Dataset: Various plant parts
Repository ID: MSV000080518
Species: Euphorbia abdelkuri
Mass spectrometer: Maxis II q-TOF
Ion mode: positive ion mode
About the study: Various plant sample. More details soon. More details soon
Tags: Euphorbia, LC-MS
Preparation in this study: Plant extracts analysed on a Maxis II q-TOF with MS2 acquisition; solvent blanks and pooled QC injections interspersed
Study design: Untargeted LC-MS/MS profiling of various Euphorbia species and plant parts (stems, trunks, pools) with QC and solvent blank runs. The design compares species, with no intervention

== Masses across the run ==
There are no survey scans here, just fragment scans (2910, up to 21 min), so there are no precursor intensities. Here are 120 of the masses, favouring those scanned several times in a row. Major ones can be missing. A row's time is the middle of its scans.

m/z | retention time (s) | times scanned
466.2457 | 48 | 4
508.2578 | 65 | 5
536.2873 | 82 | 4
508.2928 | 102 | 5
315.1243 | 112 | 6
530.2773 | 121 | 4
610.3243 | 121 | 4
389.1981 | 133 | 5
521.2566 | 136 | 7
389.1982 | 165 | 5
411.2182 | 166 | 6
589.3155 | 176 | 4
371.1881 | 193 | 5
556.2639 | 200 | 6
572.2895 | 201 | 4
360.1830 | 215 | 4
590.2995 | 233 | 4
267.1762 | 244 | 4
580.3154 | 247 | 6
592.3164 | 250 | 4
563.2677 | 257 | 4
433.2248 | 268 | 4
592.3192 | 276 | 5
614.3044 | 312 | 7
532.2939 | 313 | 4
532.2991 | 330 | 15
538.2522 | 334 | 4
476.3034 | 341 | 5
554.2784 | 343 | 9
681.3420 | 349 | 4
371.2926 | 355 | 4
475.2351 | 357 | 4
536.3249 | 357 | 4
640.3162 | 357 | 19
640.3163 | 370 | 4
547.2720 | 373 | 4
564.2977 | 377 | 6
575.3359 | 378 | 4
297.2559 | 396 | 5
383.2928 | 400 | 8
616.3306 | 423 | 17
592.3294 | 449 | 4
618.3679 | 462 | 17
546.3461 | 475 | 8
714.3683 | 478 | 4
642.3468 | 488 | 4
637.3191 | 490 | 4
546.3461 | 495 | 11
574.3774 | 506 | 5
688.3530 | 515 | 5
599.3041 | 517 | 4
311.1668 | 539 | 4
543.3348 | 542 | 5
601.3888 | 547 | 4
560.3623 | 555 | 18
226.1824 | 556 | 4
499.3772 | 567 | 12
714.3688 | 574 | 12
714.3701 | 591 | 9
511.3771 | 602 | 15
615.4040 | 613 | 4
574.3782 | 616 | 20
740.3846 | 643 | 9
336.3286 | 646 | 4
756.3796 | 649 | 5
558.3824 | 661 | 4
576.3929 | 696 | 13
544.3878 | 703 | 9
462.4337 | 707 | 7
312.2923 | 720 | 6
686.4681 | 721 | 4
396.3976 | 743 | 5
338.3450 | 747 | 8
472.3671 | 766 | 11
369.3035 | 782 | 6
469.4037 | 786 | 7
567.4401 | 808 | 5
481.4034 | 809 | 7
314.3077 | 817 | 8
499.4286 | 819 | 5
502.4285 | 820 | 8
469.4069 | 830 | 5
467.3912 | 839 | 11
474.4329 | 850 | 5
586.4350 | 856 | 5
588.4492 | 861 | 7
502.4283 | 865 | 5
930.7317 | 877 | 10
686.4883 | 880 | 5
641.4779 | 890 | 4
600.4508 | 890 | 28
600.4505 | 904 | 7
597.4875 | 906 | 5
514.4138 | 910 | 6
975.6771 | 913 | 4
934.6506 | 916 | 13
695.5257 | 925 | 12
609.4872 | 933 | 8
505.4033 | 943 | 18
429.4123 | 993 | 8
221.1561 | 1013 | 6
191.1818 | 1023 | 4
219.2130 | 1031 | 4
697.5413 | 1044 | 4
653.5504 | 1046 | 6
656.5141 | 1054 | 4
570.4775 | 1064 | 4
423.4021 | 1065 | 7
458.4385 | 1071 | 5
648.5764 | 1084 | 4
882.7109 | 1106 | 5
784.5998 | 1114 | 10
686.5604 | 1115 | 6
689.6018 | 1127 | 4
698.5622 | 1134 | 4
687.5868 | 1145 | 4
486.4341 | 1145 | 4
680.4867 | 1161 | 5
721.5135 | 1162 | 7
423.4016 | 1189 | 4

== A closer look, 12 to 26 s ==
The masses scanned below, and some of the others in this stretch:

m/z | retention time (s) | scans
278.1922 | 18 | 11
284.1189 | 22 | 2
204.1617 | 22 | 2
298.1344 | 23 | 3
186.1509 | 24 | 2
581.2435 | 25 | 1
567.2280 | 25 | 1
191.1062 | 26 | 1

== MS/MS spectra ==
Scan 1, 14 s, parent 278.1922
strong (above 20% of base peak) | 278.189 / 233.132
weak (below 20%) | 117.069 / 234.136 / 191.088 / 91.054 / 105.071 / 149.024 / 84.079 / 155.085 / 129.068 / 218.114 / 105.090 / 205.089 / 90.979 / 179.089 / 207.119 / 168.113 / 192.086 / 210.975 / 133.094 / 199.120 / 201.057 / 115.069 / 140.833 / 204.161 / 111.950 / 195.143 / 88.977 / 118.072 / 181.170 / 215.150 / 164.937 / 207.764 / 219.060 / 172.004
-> Ion formula probably C20H24N+. A better scan would help confirm this. (p = 0.69).
Assigned peaks:
84.079 C5H10N+ (C15H14 lost)
91.054 C7H7+ (C13H17N lost)
105.071 C8H9+ (C12H15N lost)
117.069 C9H9+ (C11H15N lost)
129.068 C10H9+ (C10H15N lost)
155.085 C12H11+ (C8H13N lost)
207.119 C16H15+ (C4H9N lost)
233.132 C18H17+ (C2H7N lost)
278.189 C20H24N+ precursor

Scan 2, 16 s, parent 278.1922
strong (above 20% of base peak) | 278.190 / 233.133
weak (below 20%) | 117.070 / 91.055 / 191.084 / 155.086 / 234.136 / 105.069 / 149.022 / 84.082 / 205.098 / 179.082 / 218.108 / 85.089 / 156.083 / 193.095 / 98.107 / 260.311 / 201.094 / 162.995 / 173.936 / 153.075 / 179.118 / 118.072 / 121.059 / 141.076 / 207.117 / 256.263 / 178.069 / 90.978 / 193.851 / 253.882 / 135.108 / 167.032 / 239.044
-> Ion formula probably C20H24N+. A better scan would help confirm this. (p = 0.70).
Assigned peaks:
84.082 C5H10N+ (C15H14 lost)
91.055 C7H7+ (C13H17N lost)
105.069 C8H9+ (C12H15N lost)
117.070 C9H9+ (C11H15N lost)
155.086 C12H11+ (C8H13N lost)
191.084 C15H11+ (C5H13N lost)
205.098 C16H13+ (C4H11N lost)
233.133 C18H17+ (C2H7N lost)
278.190 C20H24N+ precursor

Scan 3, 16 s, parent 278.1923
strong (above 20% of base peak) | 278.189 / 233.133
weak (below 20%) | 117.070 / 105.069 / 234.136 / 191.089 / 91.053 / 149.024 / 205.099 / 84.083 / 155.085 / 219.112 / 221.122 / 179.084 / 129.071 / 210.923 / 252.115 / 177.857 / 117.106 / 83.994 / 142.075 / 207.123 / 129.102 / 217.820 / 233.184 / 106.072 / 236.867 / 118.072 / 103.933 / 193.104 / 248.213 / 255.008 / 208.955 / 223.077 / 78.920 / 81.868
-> Ion formula probably C20H24N+. A better scan would help confirm this. (p = 0.71).
Assigned peaks:
91.053 C7H7+ (C13H17N lost)
105.069 C8H9+ (C12H15N lost)
117.070 C9H9+ (C11H15N lost)
155.085 C12H11+ (C8H13N lost)
179.084 C14H11+ (C6H13N lost)
205.099 C16H13+ (C4H11N lost)
233.133 C18H17+ (C2H7N lost)
278.189 C20H24N+ precursor

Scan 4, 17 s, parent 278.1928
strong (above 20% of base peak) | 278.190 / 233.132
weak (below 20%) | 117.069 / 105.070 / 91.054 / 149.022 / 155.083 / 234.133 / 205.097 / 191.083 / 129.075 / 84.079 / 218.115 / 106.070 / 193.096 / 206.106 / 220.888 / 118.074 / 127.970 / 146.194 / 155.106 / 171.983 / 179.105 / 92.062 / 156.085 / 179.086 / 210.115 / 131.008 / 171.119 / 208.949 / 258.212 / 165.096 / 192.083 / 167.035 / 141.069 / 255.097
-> Ion formula probably C20H24N+. A better scan would help confirm this. (p = 0.74).
Assigned peaks:
84.079 C5H10N+ (C15H14 lost)
91.054 C7H7+ (C13H17N lost)
105.070 C8H9+ (C12H15N lost)
117.069 C9H9+ (C11H15N lost)
155.083 C12H11+ (C8H13N lost)
233.132 C18H17+ (C2H7N lost)
278.190 C20H24N+ precursor

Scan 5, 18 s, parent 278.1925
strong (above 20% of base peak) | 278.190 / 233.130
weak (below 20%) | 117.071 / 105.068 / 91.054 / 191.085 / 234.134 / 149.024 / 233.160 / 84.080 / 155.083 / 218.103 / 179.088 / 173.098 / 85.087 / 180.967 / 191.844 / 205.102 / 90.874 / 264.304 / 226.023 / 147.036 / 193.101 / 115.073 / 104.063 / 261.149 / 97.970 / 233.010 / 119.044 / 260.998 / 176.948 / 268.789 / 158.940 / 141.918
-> Ion formula probably C20H24N+. A better scan would help confirm this. (p = 0.74).
Assigned peaks:
84.080 C5H10N+ (C15H14 lost)
91.054 C7H7+ (C13H17N lost)
105.068 C8H9+ (C12H15N lost)
117.071 C9H9+ (C11H15N lost)
191.085 C15H11+ (C5H13N lost)
233.130 C18H17+ (C2H7N lost)
278.190 C20H24N+ precursor

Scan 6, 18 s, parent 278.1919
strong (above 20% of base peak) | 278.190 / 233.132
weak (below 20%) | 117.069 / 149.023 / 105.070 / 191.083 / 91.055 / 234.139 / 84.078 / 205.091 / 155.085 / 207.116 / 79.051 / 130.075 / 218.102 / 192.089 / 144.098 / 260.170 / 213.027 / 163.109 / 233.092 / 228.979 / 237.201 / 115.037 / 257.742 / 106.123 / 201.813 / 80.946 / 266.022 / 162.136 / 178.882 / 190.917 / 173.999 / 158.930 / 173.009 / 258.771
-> Ion formula probably C20H24N+. A better scan would help confirm this. (p = 0.76).
Assigned peaks:
91.055 C7H7+ (C13H17N lost)
105.070 C8H9+ (C12H15N lost)
117.069 C9H9+ (C11H15N lost)
155.085 C12H11+ (C8H13N lost)
191.083 C15H11+ (C5H13N lost)
207.116 C16H15+ (C4H9N lost)
233.132 C18H17+ (C2H7N lost)
278.190 C20H24N+ precursor

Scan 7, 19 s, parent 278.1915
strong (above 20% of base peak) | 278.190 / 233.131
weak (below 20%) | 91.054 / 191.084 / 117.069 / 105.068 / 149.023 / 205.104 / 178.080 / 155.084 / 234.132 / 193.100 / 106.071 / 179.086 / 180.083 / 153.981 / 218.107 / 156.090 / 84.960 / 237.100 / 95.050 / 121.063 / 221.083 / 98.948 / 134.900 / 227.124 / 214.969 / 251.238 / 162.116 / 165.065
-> Ion formula probably C20H24N+. A better scan would help confirm this. (p = 0.78).
Assigned peaks:
91.054 C7H7+ (C13H17N lost)
105.068 C8H9+ (C12H15N lost)
117.069 C9H9+ (C11H15N lost)
155.084 C12H11+ (C8H13N lost)
191.084 C15H11+ (C5H13N lost)
193.100 C15H13+ (C5H11N lost)
233.131 C18H17+ (C2H7N lost)
278.190 C20H24N+ precursor

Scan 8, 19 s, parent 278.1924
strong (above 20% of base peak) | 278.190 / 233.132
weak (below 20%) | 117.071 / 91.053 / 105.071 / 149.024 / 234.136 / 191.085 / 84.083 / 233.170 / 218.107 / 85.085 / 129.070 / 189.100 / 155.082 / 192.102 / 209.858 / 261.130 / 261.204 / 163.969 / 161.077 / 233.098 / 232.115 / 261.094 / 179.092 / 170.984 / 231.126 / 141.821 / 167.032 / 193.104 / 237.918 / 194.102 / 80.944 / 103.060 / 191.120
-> Ion formula probably C20H24N+. A better scan would help confirm this. (p = 0.77).
Assigned peaks:
91.053 C7H7+ (C13H17N lost)
105.071 C8H9+ (C12H15N lost)
117.071 C9H9+ (C11H15N lost)
129.070 C10H9+ (C10H15N lost)
191.085 C15H11+ (C5H13N lost)
233.132 C18H17+ (C2H7N lost)
278.190 C20H24N+ precursor

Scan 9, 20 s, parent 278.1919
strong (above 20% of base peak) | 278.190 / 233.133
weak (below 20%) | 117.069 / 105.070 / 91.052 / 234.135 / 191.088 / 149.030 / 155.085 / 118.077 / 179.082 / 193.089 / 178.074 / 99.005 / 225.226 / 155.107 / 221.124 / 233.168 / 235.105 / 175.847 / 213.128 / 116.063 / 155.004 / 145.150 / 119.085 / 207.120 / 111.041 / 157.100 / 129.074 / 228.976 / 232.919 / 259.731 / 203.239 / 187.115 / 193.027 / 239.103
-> Ion formula probably C20H24N+. A better scan would help confirm this. (p = 0.77).
Assigned peaks:
105.070 C8H9+ (C12H15N lost)
117.069 C9H9+ (C11H15N lost)
155.085 C12H11+ (C8H13N lost)
233.133 C18H17+ (C2H7N lost)
278.190 C20H24N+ precursor

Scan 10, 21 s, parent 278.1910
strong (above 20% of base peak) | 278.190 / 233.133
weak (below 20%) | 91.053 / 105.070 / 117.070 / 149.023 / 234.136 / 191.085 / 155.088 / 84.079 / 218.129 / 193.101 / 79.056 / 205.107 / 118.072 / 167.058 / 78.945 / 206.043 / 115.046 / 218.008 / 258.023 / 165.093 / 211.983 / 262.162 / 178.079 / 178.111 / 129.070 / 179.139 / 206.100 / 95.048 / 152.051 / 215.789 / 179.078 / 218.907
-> Ion formula probably C20H24N+. A better scan would help confirm this. (p = 0.78).
Assigned peaks:
79.056 C6H7+ (C14H17N lost)
84.079 C5H10N+ (C15H14 lost)
91.053 C7H7+ (C13H17N lost)
105.070 C8H9+ (C12H15N lost)
117.070 C9H9+ (C11H15N lost)
191.085 C15H11+ (C5H13N lost)
193.101 C15H13+ (C5H11N lost)
233.133 C18H17+ (C2H7N lost)
278.190 C20H24N+ precursor

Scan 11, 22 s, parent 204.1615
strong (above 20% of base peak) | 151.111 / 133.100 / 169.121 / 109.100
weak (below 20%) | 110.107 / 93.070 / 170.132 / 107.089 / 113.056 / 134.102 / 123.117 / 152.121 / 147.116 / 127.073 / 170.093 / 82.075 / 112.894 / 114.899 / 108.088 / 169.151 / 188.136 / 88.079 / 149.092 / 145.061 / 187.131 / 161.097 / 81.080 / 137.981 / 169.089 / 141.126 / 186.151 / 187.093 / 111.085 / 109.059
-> Candidate ion formulas, none certain: C10H22NO3+, score 0.61. If C10H22NO3+: fragments: 169.121 C10H17O2+, 151.111 C10H15O+, 133.100 C10H13+, 123.117 C9H15+, 109.100 C8H13+, 93.070 C7H9+. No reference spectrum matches.

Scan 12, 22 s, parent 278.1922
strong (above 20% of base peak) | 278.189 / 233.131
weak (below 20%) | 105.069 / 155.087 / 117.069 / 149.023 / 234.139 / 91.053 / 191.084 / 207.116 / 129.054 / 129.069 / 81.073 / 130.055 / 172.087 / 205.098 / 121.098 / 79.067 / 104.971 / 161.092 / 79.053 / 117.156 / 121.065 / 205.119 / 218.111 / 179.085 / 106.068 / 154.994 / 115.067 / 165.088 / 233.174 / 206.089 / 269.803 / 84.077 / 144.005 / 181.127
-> Ion formula probably C20H24N+. A better scan would help confirm this. (p = 0.76).
Assigned peaks:
91.053 C7H7+ (C13H17N lost)
105.069 C8H9+ (C12H15N lost)
117.069 C9H9+ (C11H15N lost)
129.069 C10H9+ (C10H15N lost)
155.087 C12H11+ (C8H13N lost)
191.084 C15H11+ (C5H13N lost)
207.116 C16H15+ (C4H9N lost)
233.131 C18H17+ (C2H7N lost)
278.189 C20H24N+ precursor

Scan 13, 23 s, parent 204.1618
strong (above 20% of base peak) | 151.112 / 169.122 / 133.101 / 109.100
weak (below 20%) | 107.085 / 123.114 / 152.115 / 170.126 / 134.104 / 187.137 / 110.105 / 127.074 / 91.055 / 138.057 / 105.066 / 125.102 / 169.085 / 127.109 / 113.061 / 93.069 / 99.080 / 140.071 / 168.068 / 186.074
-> Ion formula probably C10H22NO3+. A better scan would help confirm this. (p = 0.55).
Assigned peaks:
91.055 C7H7+
107.085 C8H11+
109.100 C8H13+
127.074 C7H11O2+
133.101 C10H13+
151.112 C10H15O+ (2 H2O + NH3 lost)
169.122 C10H17O2+ (H2O + NH3 lost)

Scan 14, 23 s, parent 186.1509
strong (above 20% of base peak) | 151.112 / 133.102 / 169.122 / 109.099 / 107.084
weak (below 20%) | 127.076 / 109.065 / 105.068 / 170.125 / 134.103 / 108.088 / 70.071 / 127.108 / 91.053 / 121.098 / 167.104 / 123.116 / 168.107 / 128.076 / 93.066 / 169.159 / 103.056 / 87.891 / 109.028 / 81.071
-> Ion formula C10H20NO2+; adduct and structure open. A better scan would help confirm this. (p = 0.91).
Assigned peaks:
91.053 C7H7+
107.084 C8H11+
109.065 C7H9O+
109.099 C8H13+ (C2H7NO2 lost)
127.076 C7H11O2+ (C3H9N lost)
133.102 C10H13+ (2 H2O + NH3 lost)
151.112 C10H15O+ (H2O + NH3 lost)
169.122 C10H17O2+ (NH3 lost)

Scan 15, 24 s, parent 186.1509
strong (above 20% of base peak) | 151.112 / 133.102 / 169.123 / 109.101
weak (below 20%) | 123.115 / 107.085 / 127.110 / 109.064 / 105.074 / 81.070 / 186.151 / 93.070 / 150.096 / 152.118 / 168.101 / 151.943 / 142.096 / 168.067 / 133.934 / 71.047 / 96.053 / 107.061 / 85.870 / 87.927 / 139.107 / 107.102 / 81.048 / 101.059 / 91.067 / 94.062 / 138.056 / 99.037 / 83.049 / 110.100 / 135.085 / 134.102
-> Ion formula probably C10H20NO2+. A better scan would help confirm this. (p = 0.88).
Assigned peaks:
81.070 C6H9+ (C4H11NO2 lost)
107.085 C8H11+
109.064 C7H9O+
109.101 C8H13+ (C2H7NO2 lost)
123.115 C9H15+ (CH5NO2 lost)
127.110 C8H15O+ (C2H5NO lost)
133.102 C10H13+ (2 H2O + NH3 lost)
151.112 C10H15O+ (H2O + NH3 lost)
169.123 C10H17O2+ (NH3 lost)

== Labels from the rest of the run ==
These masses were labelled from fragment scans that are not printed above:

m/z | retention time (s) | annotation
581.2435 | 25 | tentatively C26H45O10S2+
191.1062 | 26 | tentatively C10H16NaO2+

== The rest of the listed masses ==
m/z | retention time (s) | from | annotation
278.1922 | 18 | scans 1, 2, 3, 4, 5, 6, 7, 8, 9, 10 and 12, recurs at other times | tentatively C20H24N+ (perhaps background, or a peak's tail)
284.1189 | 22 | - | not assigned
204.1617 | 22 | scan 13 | tentatively C10H22NO3+
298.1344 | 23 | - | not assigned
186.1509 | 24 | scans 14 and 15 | probably C10H20NO2+
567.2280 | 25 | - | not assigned